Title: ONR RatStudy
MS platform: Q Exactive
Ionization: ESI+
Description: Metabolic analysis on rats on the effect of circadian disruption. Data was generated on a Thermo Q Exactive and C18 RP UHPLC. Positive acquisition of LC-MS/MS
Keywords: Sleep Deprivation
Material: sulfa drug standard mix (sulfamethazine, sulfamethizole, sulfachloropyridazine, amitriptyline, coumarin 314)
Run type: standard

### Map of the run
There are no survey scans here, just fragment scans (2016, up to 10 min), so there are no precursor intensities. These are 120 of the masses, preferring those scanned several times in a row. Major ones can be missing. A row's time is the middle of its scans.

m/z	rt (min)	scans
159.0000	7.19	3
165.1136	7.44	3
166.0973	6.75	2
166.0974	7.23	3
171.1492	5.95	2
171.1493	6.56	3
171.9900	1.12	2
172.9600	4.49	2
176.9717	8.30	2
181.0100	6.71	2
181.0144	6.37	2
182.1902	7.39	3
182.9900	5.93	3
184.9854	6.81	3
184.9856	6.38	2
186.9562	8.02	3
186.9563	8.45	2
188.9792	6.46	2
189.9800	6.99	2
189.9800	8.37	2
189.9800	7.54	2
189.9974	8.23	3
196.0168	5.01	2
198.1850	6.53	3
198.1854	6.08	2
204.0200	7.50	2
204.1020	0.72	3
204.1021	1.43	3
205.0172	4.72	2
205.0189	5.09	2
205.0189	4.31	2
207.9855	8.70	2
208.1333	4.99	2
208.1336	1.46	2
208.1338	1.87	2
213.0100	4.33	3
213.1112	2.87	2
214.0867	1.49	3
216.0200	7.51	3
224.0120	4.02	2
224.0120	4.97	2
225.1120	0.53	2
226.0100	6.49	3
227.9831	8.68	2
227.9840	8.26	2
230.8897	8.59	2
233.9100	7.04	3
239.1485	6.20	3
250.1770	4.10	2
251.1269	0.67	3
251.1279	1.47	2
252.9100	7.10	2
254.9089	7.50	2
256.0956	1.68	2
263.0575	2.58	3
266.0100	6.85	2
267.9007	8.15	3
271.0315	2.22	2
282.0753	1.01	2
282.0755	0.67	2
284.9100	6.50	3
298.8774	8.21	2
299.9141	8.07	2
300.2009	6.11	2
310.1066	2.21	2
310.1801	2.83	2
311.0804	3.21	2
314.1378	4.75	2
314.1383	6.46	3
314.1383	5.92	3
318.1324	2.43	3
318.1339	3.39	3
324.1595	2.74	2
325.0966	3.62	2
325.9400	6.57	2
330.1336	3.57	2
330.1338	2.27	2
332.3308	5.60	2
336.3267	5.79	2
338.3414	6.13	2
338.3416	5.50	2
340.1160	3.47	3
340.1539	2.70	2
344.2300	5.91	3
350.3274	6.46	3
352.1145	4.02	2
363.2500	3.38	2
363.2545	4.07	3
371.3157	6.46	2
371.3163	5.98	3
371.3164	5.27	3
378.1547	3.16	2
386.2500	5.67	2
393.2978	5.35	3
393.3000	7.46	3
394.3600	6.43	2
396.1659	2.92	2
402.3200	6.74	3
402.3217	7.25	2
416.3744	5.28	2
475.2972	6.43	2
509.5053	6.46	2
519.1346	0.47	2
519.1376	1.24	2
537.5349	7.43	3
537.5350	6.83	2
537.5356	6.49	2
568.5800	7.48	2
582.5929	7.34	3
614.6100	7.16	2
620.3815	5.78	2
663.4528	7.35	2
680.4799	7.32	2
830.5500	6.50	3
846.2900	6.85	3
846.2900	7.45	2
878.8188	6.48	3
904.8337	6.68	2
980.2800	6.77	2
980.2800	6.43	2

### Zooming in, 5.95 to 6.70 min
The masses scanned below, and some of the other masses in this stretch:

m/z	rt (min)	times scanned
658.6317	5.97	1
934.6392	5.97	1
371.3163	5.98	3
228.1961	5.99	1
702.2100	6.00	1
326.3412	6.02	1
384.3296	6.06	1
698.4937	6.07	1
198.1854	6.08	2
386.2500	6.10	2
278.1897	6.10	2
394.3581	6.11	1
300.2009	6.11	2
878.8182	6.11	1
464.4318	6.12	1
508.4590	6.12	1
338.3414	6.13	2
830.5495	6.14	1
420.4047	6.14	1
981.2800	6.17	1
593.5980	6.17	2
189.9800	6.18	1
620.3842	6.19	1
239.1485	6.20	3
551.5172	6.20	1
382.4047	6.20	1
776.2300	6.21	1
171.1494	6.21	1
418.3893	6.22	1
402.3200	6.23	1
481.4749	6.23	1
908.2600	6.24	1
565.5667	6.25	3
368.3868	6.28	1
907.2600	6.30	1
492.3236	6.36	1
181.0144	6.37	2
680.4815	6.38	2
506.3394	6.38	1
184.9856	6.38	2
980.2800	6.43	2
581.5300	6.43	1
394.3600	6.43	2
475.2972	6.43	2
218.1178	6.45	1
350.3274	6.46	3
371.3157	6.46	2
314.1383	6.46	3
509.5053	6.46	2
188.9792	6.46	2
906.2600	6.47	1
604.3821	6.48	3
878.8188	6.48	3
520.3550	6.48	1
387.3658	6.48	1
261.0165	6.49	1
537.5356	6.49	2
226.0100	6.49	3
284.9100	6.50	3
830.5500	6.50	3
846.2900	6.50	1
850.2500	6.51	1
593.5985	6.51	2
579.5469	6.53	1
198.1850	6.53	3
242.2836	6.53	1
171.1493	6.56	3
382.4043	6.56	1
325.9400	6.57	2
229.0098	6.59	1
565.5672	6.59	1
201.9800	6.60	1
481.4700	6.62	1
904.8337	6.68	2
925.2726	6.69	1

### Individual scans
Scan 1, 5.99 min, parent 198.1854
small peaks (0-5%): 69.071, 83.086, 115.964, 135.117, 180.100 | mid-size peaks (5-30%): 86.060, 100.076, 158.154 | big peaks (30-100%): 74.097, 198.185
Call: Ion formula C12H24NO+; adduct and structure open. Estimated probability 0.94.
Fragment ions: 198.185 = precursor; 158.154 = C9H20NO+ loss of C3H4; 135.117 = C10H15+; 100.076 = C5H10NO+ loss of C7H14; 86.060 = C4H8NO+; 83.086 = C6H11+; 74.097 = C4H12N+; 69.071 = C5H9+

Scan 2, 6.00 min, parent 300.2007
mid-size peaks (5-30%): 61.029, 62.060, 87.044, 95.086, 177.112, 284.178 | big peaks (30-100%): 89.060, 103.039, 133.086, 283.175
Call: Tentatively Hexaethylene glycol, OCCOCCOCCOCCOCCOCCO or a related isomer (C12H26O7, [M+NH4]+). Estimated probability 0.62.
Structure candidates for C12H26O7 [M+NH4]+, most likely first: Hexaethylene glycol, OCCOCCOCCOCCOCCOCCO, p=45%; other, p=55%
Fragment ions: 283.175 = C12H27O7+ loss of NH3; 133.086 = C6H13O3+; 103.039 = C4H7O3+; 95.086 = C7H11+; 89.060 = C4H9O2+; 87.044 = C4H7O2+; 61.029 = C2H5O2+

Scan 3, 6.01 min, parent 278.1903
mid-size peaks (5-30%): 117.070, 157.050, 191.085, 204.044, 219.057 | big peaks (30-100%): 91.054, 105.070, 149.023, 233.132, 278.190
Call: Ion formula C20H24N+; adduct and structure open. Estimated probability 0.97. Class: Dibenzocycloheptenes.
Fragment ions: 278.190 = precursor; 233.132 = C18H17+ loss of C2H7N; 191.085 = C15H11+ loss of C5H13N; 117.070 = C9H9+; 105.070 = C8H9+; 91.054 = C7H7+

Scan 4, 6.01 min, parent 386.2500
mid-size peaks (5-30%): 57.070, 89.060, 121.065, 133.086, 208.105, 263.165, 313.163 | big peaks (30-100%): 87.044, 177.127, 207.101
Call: [M+NH4]+ of C20H32O6, probably Cc1cc(CCC(=O)OCCOCCOCCO)cc(C(C)(C)C)c1O. Estimated probability 0.78. Class: Benzene and substituted derivatives.
Structure candidates for C20H32O6 [M+NH4]+, most likely first: Cc1cc(CCC(=O)OCCOCCOCCO)cc(C(C)(C)C)c1O, p=78%; other, p=22%
Fragment ions: 313.163 = C16H25O6+ from *c1cc(CCC(=O)OCCOCCOCCO)cc(C)c1O; 207.101 = C12H15O3+; 177.127 = C12H17O+ from *Cc1cc(C)c(O)c(C(C)(C)C)c1; 133.086 = C6H13O3+ from *CCOCCOCCO; 121.065 = C8H9O+; 89.060 = C4H9O2+ from *CCOCCO; 87.044 = C4H7O2+; 57.070 = C4H9+ from *C(C)(C)C

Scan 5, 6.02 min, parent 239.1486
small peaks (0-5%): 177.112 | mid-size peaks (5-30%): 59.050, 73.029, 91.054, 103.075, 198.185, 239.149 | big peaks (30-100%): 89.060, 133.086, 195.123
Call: [M+H]+ of C10H22O6, probably pentaethylene glycol, OCCOCCOCCOCCOCCO. Estimated probability 0.86.
Structure candidates for C10H22O6 [M+H]+, most likely first: pentaethylene glycol, OCCOCCOCCOCCOCCO, p=86%; other, p=14%
Fragment ions: 239.149 = precursor; 195.123 = C8H19O5+ loss of C2H4O; 133.086 = C6H13O3+ from *CCOCCOCCO; 103.075 = C5H11O2+; 91.054 = C7H7+; 89.060 = C4H9O2+ from *CCOCCO; 73.029 = C3H5O2+; 59.050 = C3H7O+

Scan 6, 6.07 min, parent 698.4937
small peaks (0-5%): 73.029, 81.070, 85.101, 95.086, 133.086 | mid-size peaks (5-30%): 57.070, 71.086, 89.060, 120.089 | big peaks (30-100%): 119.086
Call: Ranked ion formulas (unconfirmed): C41H68N3O4S+, score 0.09. By mass alone: 119.086 C9H11+, 89.060 C4H9O2+, 71.086 C5H11+, 57.070 C4H9+.

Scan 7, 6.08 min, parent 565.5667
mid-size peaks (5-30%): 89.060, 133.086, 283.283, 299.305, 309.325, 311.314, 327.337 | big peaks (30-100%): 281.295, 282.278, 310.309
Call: [M+H]+ of C36H72N2O2; probably N-[2-(hexadecanoylamino)ethyl]octadecanamide, CCCCCCCCCCCCCCCCCC(=O)NCCNC(=O)CCCCCCCCCCCCCCC or a near isomer. Estimated probability 0.73. Class: Fatty Acyls.
Fragment ions: 327.337 = C20H43N2O+; 310.309 = C20H40NO+; 309.325 = C20H41N2+; 299.305 = C18H39N2O+; 282.278 = C18H36NO+; 281.295 = C18H37N2+

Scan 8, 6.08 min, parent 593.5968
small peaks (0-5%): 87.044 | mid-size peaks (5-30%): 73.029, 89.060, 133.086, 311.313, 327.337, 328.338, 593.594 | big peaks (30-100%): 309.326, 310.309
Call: [M+H]+ of C38H76N2O2; probably CCCCCCCCCCCCCCCCCC(=O)NCCNC(=O)CCCCCCCCCCCCCCCCC or a near isomer. Estimated probability 0.74. Class: Fatty Acyls.
Fragment ions: 593.594 = precursor; 327.337 = C20H43N2O+; 310.309 = C20H40NO+; 309.326 = C20H41N2+; 87.044 = C4H7O2+; 73.029 = C3H5O2+

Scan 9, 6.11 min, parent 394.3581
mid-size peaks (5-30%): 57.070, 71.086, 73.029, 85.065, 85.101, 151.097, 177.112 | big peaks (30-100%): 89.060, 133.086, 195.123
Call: By mass alone: 89.060 C4H9O2+, 85.101 C6H13+, 73.029 C3H5O2+, 71.086 C5H11+, 57.070 C4H9+.

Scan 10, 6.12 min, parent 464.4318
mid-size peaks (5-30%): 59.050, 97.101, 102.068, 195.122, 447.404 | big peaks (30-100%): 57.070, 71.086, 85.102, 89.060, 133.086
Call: Tentatively 2-[2-[2-(2-octadecoxyethoxy)ethoxy]ethoxy]ethanol, CCCCCCCCCCCCCCCCCCOCCOCCOCCOCCO or a related isomer (C26H54O5, [M+NH4]+). Estimated probability 0.52. Class: Organooxygen compounds.
Structure candidates for C26H54O5 [M+NH4]+, most likely first: 2-[2-[2-(2-octadecoxyethoxy)ethoxy]ethoxy]ethanol, CCCCCCCCCCCCCCCCCCOCCOCCOCCOCCO, p=42%; other, p=58%
Fragment ions: 447.404 = C26H55O5+ loss of NH3; 195.122 = C8H19O5+; 97.101 = C7H13+; 85.102 = C6H13+; 71.086 = C5H11+; 59.050 = C3H7O+; 57.070 = C4H9+

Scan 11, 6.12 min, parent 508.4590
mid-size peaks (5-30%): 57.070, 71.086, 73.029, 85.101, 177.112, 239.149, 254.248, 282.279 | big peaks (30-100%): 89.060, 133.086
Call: Ion C28H62NO6+, likely [M+NH4]+ of C28H58O6; structure open. Estimated probability 0.91.
Structure candidates for C28H58O6 [M+NH4]+, most likely first: 2-[2-[2-[2-(2-octadecoxyethoxy)ethoxy]ethoxy]ethoxy]ethanol, CCCCCCCCCCCCCCCCCCOCCOCCOCCOCCOCCO, p=49%; other, p=51%
Fragment ions: 254.248 = C16H32NO+; 239.149 = C10H23O6+; 85.101 = C6H13+; 73.029 = C3H5O2+; 71.086 = C5H11+; 57.070 = C4H9+

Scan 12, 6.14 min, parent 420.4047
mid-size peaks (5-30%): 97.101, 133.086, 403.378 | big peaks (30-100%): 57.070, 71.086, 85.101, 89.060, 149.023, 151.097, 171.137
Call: Ion C24H54NO4+, likely [M+NH4]+ of C24H50O4; structure open. Estimated probability 0.96.
Structure candidates for C24H50O4 [M+NH4]+, most likely first: 2-[2-(2-octadecoxyethoxy)ethoxy]ethanol, CCCCCCCCCCCCCCCCCCOCCOCCOCCO, p=23%; CC(C)CCCCCCCCCCCCCCCOCCOCCOCCO (in silico), p=4%; other, p=73%
Fragment ions: 403.378 = C24H51O4+ loss of NH3; 171.137 = C10H19O2+; 151.097 = C6H15O4+; 97.101 = C7H13+; 85.101 = C6H13+; 71.086 = C5H11+; 57.070 = C4H9+

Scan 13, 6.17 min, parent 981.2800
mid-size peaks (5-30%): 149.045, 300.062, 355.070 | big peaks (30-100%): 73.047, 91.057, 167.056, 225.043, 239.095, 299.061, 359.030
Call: Reads as siloxane background ion. Estimated probability 0.95.

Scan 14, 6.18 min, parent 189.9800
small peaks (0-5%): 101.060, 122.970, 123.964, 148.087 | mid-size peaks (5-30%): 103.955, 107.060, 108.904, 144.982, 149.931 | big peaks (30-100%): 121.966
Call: Reads as inorganic or metal-containing ion. Estimated probability 0.80.

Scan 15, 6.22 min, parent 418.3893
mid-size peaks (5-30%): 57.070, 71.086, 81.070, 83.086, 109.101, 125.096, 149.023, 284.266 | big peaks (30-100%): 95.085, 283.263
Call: Ranked ion formulas (unconfirmed): C24H52NO4+, score 0.16. By mass alone: 109.101 C8H13+, 95.085 C7H11+, 83.086 C6H11+, 81.070 C6H9+, 71.086 C5H11+, 57.070 C4H9+.

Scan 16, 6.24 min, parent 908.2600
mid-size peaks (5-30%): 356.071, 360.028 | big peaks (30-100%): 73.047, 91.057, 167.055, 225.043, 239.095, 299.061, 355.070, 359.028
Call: Reads as siloxane background ion. Estimated probability 0.95.

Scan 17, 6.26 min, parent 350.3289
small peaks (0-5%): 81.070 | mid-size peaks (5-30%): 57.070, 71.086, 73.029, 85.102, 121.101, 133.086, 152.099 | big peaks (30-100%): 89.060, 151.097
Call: Tentatively 2-[2-(2-tridecoxyethoxy)ethoxy]ethanol, CCCCCCCCCCCCCOCCOCCOCCO or a related isomer (C19H40O4, [M+NH4]+). Estimated probability 0.56. Class: Organooxygen compounds.
Fragment ions: 151.097 = C6H15O4+; 121.101 = C9H13+; 85.102 = C6H13+; 81.070 = C6H9+; 73.029 = C3H5O2+; 71.086 = C5H11+; 57.070 = C4H9+

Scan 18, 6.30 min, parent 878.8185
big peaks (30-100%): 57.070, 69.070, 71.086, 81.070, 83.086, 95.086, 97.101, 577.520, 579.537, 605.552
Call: [M+NH4]+ of TG 52:1, C55H104O6 (rule-based lipid annotation).
Fragment ions: 605.552 = C39H73O4+; 579.537 = C37H71O4+; 577.520 = C37H69O4+; 97.101 = C7H13+; 95.086 = C7H11+; 83.086 = C6H11+; 81.070 = C6H9+; 71.086 = C5H11+; 69.070 = C5H9+; 57.070 = C4H9+

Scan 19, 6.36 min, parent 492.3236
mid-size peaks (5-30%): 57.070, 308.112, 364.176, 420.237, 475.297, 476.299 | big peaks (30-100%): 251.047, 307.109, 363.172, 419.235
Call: Tentatively bis(2,4-ditert-butylphenyl) hydrogen phosphate, CC(C)(C)c1ccc(OP(=O)(O)Oc2ccc(C(C)(C)C)cc2C(C)(C)C)c(C(C)(C)C)c1 (C28H43O4P, [M+NH4]+). Estimated probability 0.64. Class: Organic phosphoric acids and derivatives.
Structure candidates for C28H43O4P [M+NH4]+, most likely first: bis(2,4-ditert-butylphenyl) hydrogen phosphate, CC(C)(C)c1ccc(OP(=O)(O)Oc2ccc(C(C)(C)C)cc2C(C)(C)C)c(C(C)(C)C)c1, p=64%; bis(2,6-ditert-butylphenyl) hydrogen phosphate, CC(C)(C)c1cccc(C(C)(C)C)c1OP(=O)(O)Oc1c(C(C)(C)C)cccc1C(C)(C)C, p=4%; bis(3,5-ditert-butylphenyl) hydrogen phosphate, CC(C)(C)c1cc(OP(=O)(O)Oc2cc(C(C)(C)C)cc(C(C)(C)C)c2)cc(C(C)(C)C)c1, p=3%; other, p=29%
Fragment ions: 475.297 = C28H44O4P+ loss of NH3; 419.235 = C24H36O4P+ loss of C4H11N; 363.172 = C20H28O4P+; 307.109 = C16H20O4P+; 251.047 = C12H12O4P+; 57.070 = C4H9+

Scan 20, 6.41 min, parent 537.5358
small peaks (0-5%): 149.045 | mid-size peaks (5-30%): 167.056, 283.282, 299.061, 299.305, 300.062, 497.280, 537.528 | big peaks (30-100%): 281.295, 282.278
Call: Tentatively N-[2-(hexadecanoylamino)ethyl]hexadecanamide, CCCCCCCCCCCCCCCC(=O)NCCNC(=O)CCCCCCCCCCCCCCC or a related isomer (C34H68N2O2, [M+H]+). This scan alone may not settle the call. Estimated probability 0.62.
Fragment ions: 299.305 = C18H39N2O+; 282.278 = C18H36NO+; 281.295 = C18H37N2+

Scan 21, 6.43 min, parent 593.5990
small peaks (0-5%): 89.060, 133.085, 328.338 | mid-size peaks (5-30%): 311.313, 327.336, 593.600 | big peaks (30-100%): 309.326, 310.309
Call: [M+H]+ of C38H76N2O2; probably CCCCCCCCCCCCCCCCCC(=O)NCCNC(=O)CCCCCCCCCCCCCCCCC or a near isomer. Estimated probability 0.75. Class: Fatty Acyls.
Fragment ions: 593.600 = precursor; 327.336 = C20H43N2O+; 310.309 = C20H40NO+; 309.326 = C20H41N2+

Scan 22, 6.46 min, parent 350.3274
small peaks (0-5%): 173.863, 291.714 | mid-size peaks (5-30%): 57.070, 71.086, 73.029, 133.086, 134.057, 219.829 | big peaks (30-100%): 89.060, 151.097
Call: Tentatively 2-[2-(2-tridecoxyethoxy)ethoxy]ethanol, CCCCCCCCCCCCCOCCOCCOCCO or a related isomer (C19H40O4, [M+NH4]+). Estimated probability 0.52. Class: Organooxygen compounds.
Structure candidates for C19H40O4 [M+NH4]+, most likely first: 2-[2-(2-tridecoxyethoxy)ethoxy]ethanol, CCCCCCCCCCCCCOCCOCCOCCO, p=31%; 2-[2-(2-tridecan-2-yloxyethoxy)ethoxy]ethanol, CCCCCCCCCCCC(C)OCCOCCOCCO, p=9%; other, p=60%
Fragment ions: 151.097 = C6H15O4+; 73.029 = C3H5O2+; 71.086 = C5H11+; 57.070 = C4H9+

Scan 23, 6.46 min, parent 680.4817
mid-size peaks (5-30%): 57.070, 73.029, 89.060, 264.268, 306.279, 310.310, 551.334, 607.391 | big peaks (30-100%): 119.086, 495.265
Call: Ion formula probably C42H67NO4P+. This spectrum alone may not be enough to confirm it. Estimated probability 0.56.
Structure candidates for C42H63O4P [M+NH4]+, most likely first: Tris(2,4-di-tert-butylphenyl)phosphate, CC(C)(C)c1ccc(OP(=O)(Oc2ccc(C(C)(C)C)cc2C(C)(C)C)Oc2ccc(C(C)(C)C)cc2C(C)(C)C)c(C(C)(C)C)c1, p=43%; other, p=57%
Fragment ions: 607.391 = C38H56O4P+ loss of C4H11N; 551.334 = C34H48O4P+; 495.265 = C30H40O4P+; 310.310 = C20H40NO+; 306.279 = C20H36NO+; 264.268 = C18H34N+; 119.086 = C9H11+; 57.070 = C4H9+

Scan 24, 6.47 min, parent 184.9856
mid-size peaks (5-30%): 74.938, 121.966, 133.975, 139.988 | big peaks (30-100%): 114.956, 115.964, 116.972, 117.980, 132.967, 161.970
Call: Reads as inorganic or metal-containing ion. Estimated probability 0.80.

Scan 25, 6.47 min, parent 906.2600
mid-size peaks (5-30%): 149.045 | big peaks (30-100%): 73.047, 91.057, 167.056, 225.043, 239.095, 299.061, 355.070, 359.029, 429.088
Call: Reads as siloxane background ion. Estimated probability 0.95.

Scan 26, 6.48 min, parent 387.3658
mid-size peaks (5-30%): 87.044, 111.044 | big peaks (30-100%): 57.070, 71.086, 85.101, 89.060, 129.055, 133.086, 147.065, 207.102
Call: By mass alone: 89.060 C4H9O2+, 87.044 C4H7O2+, 85.101 C6H13+, 71.086 C5H11+, 57.070 C4H9+.

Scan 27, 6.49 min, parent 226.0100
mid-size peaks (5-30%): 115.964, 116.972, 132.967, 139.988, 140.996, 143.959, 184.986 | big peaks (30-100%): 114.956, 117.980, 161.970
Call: Reads as inorganic or metal-containing ion. Estimated probability 0.80.

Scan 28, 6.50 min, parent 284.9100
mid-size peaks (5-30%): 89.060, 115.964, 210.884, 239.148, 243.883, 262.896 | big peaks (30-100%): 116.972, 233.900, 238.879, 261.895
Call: Reads as inorganic or metal-containing ion. Estimated probability 0.80.

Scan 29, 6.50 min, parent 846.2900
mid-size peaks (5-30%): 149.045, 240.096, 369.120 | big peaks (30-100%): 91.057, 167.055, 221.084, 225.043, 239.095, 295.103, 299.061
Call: Reads as siloxane background ion. Estimated probability 0.95.

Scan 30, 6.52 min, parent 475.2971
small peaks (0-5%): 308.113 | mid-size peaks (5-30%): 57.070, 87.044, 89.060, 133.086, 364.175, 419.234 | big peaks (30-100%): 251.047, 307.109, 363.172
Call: Appears at about the same time as scan 19, and the two masses fit one molecule, C28H43O4P, as [M+NH4]+ there and [M+H]+ here. That would make the ion C28H44O4P+.
Fragment ions: 419.234 = C24H36O4P+ loss of C4H8; 363.172 = C20H28O4P+; 307.109 = C16H20O4P+; 251.047 = C12H12O4P+; 57.070 = C4H9+

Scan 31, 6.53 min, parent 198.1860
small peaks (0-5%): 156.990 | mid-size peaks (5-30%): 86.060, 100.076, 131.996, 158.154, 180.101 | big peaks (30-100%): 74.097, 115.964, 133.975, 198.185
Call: Ion C12H24NO+, likely [M+H]+ of C12H23NO; structure open.

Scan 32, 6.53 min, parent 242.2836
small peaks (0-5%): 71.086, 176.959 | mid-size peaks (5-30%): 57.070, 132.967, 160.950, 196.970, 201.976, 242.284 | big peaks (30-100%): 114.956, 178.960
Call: Ion formula probably C16H36N+. This spectrum alone may not be enough to confirm it. Some main peaks are unassigned, so the spectrum may be mixed.

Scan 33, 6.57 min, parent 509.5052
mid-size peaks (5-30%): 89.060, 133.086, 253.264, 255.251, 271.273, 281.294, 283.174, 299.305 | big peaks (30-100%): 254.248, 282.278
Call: [M+H]+ of C32H64N2O2; probably N-[2-(tetradecanoylamino)ethyl]hexadecanamide, CCCCCCCCCCCCCCCC(=O)NCCNC(=O)CCCCCCCCCCCCC or a near isomer. Estimated probability 0.77.
Fragment ions: 299.305 = C18H39N2O+; 282.278 = C18H36NO+; 281.294 = C18H37N2+; 271.273 = C16H35N2O+; 254.248 = C16H32NO+; 253.264 = C16H33N2+

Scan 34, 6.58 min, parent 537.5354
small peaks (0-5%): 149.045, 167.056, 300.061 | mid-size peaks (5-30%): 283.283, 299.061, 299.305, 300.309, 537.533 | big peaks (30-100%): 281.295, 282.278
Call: [M+H]+ of C34H68N2O2; probably N-[2-(hexadecanoylamino)ethyl]hexadecanamide, CCCCCCCCCCCCCCCC(=O)NCCNC(=O)CCCCCCCCCCCCCCC or a near isomer. Estimated probability 0.72.
Fragment ions: 537.533 = precursor; 299.305 = C18H39N2O+; 282.278 = C18H36NO+; 281.295 = C18H37N2+

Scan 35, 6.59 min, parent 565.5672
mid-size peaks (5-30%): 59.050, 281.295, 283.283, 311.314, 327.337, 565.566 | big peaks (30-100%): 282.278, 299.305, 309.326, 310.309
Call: [M+H]+ of C36H72N2O2; probably N-[2-(hexadecanoylamino)ethyl]octadecanamide, CCCCCCCCCCCCCCCCCC(=O)NCCNC(=O)CCCCCCCCCCCCCCC or a near isomer. Estimated probability 0.73. Class: Fatty Acyls.
Fragment ions: 565.566 = precursor; 327.337 = C20H43N2O+; 310.309 = C20H40NO+; 309.326 = C20H41N2+; 299.305 = C18H39N2O+; 282.278 = C18H36NO+; 281.295 = C18H37N2+; 59.050 = C3H7O+

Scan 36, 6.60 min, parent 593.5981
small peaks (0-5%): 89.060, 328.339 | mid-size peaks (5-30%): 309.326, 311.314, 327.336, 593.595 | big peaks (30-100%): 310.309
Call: [M+H]+ of C38H76N2O2; probably CCCCCCCCCCCCCCCCCC(=O)NCCNC(=O)CCCCCCCCCCCCCCCCC or a near isomer. Estimated probability 0.75.
Fragment ions: 593.595 = precursor; 327.336 = C20H43N2O+; 310.309 = C20H40NO+; 309.326 = C20H41N2+

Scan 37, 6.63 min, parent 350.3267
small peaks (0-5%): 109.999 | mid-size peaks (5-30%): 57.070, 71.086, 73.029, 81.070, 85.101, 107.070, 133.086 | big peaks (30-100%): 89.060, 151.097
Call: Tentatively 2-[2-(2-tridecoxyethoxy)ethoxy]ethanol, CCCCCCCCCCCCCOCCOCCOCCO or a related isomer (C19H40O4, [M+NH4]+). Estimated probability 0.63. Class: Organooxygen compounds.
Fragment ions: 151.097 = C6H15O4+; 107.070 = C4H11O3+; 85.101 = C6H13+; 81.070 = C6H9+; 73.029 = C3H5O2+; 71.086 = C5H11+; 57.070 = C4H9+

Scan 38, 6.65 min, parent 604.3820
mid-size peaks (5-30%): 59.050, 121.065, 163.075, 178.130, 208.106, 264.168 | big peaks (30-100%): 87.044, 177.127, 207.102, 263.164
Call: [M+NH4]+ of C34H50O8, probably Cc1cc(CCC(=O)OCCOCCOCCOC(=O)CCc2cc(C)c(O)c(C(C)(C)C)c2)cc(C(C)(C)C)c1O. Estimated probability 0.85. Class: Benzene and substituted derivatives.
Structure candidates for C34H50O8 [M+NH4]+, most likely first: Cc1cc(CCC(=O)OCCOCCOCCOC(=O)CCc2cc(C)c(O)c(C(C)(C)C)c2)cc(C(C)(C)C)c1O, p=85%; other, p=15%
Fragment ions: 263.164 = C16H23O3+ from *CCOC(=O)CCc1cc(C)c(O)c(C(C)(C)C)c1; 207.102 = C12H15O3+; 177.127 = C12H17O+ from *Cc1cc(C)c(O)c(C(C)(C)C)c1; 163.075 = C10H11O2+; 121.065 = C8H9O+; 87.044 = C4H7O2+; 59.050 = C3H7O+

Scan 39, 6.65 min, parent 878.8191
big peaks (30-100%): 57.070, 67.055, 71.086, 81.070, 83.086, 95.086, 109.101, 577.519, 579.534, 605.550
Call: Lipid: TG 52:1 (C55H104O6, [M+NH4]+). Only the total of carbons and double bonds is known.
Fragment ions: 605.550 = C39H73O4+; 579.534 = C37H71O4+; 577.519 = C37H69O4+; 109.101 = C8H13+; 95.086 = C7H11+; 83.086 = C6H11+; 81.070 = C6H9+; 71.086 = C5H11+; 67.055 = C5H7+; 57.070 = C4H9+

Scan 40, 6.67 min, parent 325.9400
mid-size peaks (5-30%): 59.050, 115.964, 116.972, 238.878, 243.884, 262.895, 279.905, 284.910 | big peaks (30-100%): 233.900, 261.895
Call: Reads as inorganic or metal-containing ion. Estimated probability 0.80.

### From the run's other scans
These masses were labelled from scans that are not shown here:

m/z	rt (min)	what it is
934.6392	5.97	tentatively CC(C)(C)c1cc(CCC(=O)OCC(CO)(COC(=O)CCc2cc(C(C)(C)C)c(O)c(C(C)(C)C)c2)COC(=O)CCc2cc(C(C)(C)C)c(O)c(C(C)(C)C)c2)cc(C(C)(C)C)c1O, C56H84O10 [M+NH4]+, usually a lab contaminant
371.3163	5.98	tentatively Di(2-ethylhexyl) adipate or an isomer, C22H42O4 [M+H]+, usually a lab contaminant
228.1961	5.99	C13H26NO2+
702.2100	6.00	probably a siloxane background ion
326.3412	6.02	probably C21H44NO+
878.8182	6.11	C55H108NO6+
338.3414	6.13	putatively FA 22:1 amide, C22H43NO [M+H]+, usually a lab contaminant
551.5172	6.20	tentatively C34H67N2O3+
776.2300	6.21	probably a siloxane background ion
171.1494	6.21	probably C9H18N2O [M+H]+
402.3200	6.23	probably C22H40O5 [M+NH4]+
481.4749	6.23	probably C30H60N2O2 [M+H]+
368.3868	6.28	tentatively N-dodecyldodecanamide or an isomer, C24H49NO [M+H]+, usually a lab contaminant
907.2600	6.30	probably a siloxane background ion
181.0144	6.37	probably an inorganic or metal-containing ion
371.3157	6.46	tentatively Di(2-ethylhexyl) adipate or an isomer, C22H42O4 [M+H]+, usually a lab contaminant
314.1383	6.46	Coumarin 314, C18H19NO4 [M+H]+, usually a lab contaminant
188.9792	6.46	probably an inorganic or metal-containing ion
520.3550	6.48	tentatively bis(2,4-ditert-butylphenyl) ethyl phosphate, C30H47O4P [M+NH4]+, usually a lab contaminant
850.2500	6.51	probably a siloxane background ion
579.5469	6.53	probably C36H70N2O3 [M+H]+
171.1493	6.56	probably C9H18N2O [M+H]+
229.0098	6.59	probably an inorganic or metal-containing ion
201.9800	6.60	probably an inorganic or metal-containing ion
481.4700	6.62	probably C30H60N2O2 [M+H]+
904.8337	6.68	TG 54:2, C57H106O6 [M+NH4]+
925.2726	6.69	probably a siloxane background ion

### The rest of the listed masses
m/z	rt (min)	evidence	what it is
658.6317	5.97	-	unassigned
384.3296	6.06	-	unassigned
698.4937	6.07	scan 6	unassigned
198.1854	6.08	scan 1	C12H24NO+
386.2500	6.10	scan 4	likely Cc1cc(CCC(=O)OCCOCCOCCO)cc(C(C)(C)C)c1O, C20H32O6 [M+NH4]+, usually a lab contaminant
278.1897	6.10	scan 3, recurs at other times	C20H24N+ (perhaps background, or a peak's tail)
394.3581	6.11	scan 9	unassigned
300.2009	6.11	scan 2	tentatively Hexaethylene glycol or an isomer, C12H26O7 [M+NH4]+, usually a lab contaminant
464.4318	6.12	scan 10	tentatively 2-[2-[2-(2-octadecoxyethoxy)ethoxy]ethoxy]ethanol or an isomer, C26H54O5 [M+NH4]+, usually a lab contaminant
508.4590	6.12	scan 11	probably C28H58O6 [M+NH4]+
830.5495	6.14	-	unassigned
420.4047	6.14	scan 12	probably C24H50O4 [M+NH4]+
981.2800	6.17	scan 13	probably a siloxane background ion
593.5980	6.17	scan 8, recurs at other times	likely CCCCCCCCCCCCCCCCCC(=O)NCCNC(=O)CCCCCCCCCCCCCCCCC or an isomer, C38H76N2O2 [M+H]+, usually a lab contaminant (perhaps background, or a peak's tail)
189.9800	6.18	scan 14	probably an inorganic or metal-containing ion
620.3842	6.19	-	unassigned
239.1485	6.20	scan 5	likely pentaethylene glycol, C10H22O6 [M+H]+, usually a lab contaminant
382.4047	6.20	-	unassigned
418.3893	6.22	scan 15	unassigned
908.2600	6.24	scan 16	probably a siloxane background ion
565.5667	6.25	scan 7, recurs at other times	likely N-[2-(hexadecanoylamino)ethyl]octadecanamide or an isomer, C36H72N2O2 [M+H]+, usually a lab contaminant (perhaps background, or a peak's tail)
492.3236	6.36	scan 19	tentatively bis(2,4-ditert-butylphenyl) hydrogen phosphate, C28H43O4P [M+NH4]+, usually a lab contaminant
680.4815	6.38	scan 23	tentatively C42H67NO4P+
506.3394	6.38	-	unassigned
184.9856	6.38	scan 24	probably an inorganic or metal-containing ion
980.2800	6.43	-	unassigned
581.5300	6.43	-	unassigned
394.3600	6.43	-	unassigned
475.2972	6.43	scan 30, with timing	probably [M+H]+ of the molecule that gives 492.3236 (C28H43O4P), usually a lab contaminant
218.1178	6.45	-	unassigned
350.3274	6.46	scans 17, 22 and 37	tentatively 2-[2-(2-tridecoxyethoxy)ethoxy]ethanol or an isomer, C19H40O4 [M+NH4]+, usually a lab contaminant
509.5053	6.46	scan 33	likely N-[2-(tetradecanoylamino)ethyl]hexadecanamide or an isomer, C32H64N2O2 [M+H]+, usually a lab contaminant
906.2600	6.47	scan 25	probably a siloxane background ion
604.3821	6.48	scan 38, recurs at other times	likely Cc1cc(CCC(=O)OCCOCCOCCOC(=O)CCc2cc(C)c(O)c(C(C)(C)C)c2)cc(C(C)(C)C)c1O, C34H50O8 [M+NH4]+, usually a lab contaminant (perhaps background, or a peak's tail)
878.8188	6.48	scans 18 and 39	TG 52:1, C55H104O6 [M+NH4]+
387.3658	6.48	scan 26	unassigned
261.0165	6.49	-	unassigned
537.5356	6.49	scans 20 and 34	likely N-[2-(hexadecanoylamino)ethyl]hexadecanamide or an isomer, C34H68N2O2 [M+H]+, usually a lab contaminant
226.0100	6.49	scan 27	probably an inorganic or metal-containing ion
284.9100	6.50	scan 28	probably an inorganic or metal-containing ion
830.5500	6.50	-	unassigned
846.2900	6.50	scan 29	probably a siloxane background ion
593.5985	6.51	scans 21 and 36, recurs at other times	likely CCCCCCCCCCCCCCCCCC(=O)NCCNC(=O)CCCCCCCCCCCCCCCCC or an isomer, C38H76N2O2 [M+H]+, usually a lab contaminant (perhaps background, or a peak's tail)
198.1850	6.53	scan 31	probably C12H23NO [M+H]+
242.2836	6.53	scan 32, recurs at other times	tentatively C16H36N+ (the spectrum may be mixed) (perhaps background, or a peak's tail)
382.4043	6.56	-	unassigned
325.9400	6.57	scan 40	probably an inorganic or metal-containing ion
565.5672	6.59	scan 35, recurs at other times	likely N-[2-(hexadecanoylamino)ethyl]octadecanamide or an isomer, C36H72N2O2 [M+H]+, usually a lab contaminant (perhaps background, or a peak's tail)

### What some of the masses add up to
- At 6.36 min, 2 masses probably come from one molecule, tentatively bis(2,4-ditert-butylphenyl) hydrogen phosphate (C28H43O4P), usually a lab contaminant: 492.3236 [M+NH4]+ and 475.2972 [M+H]+.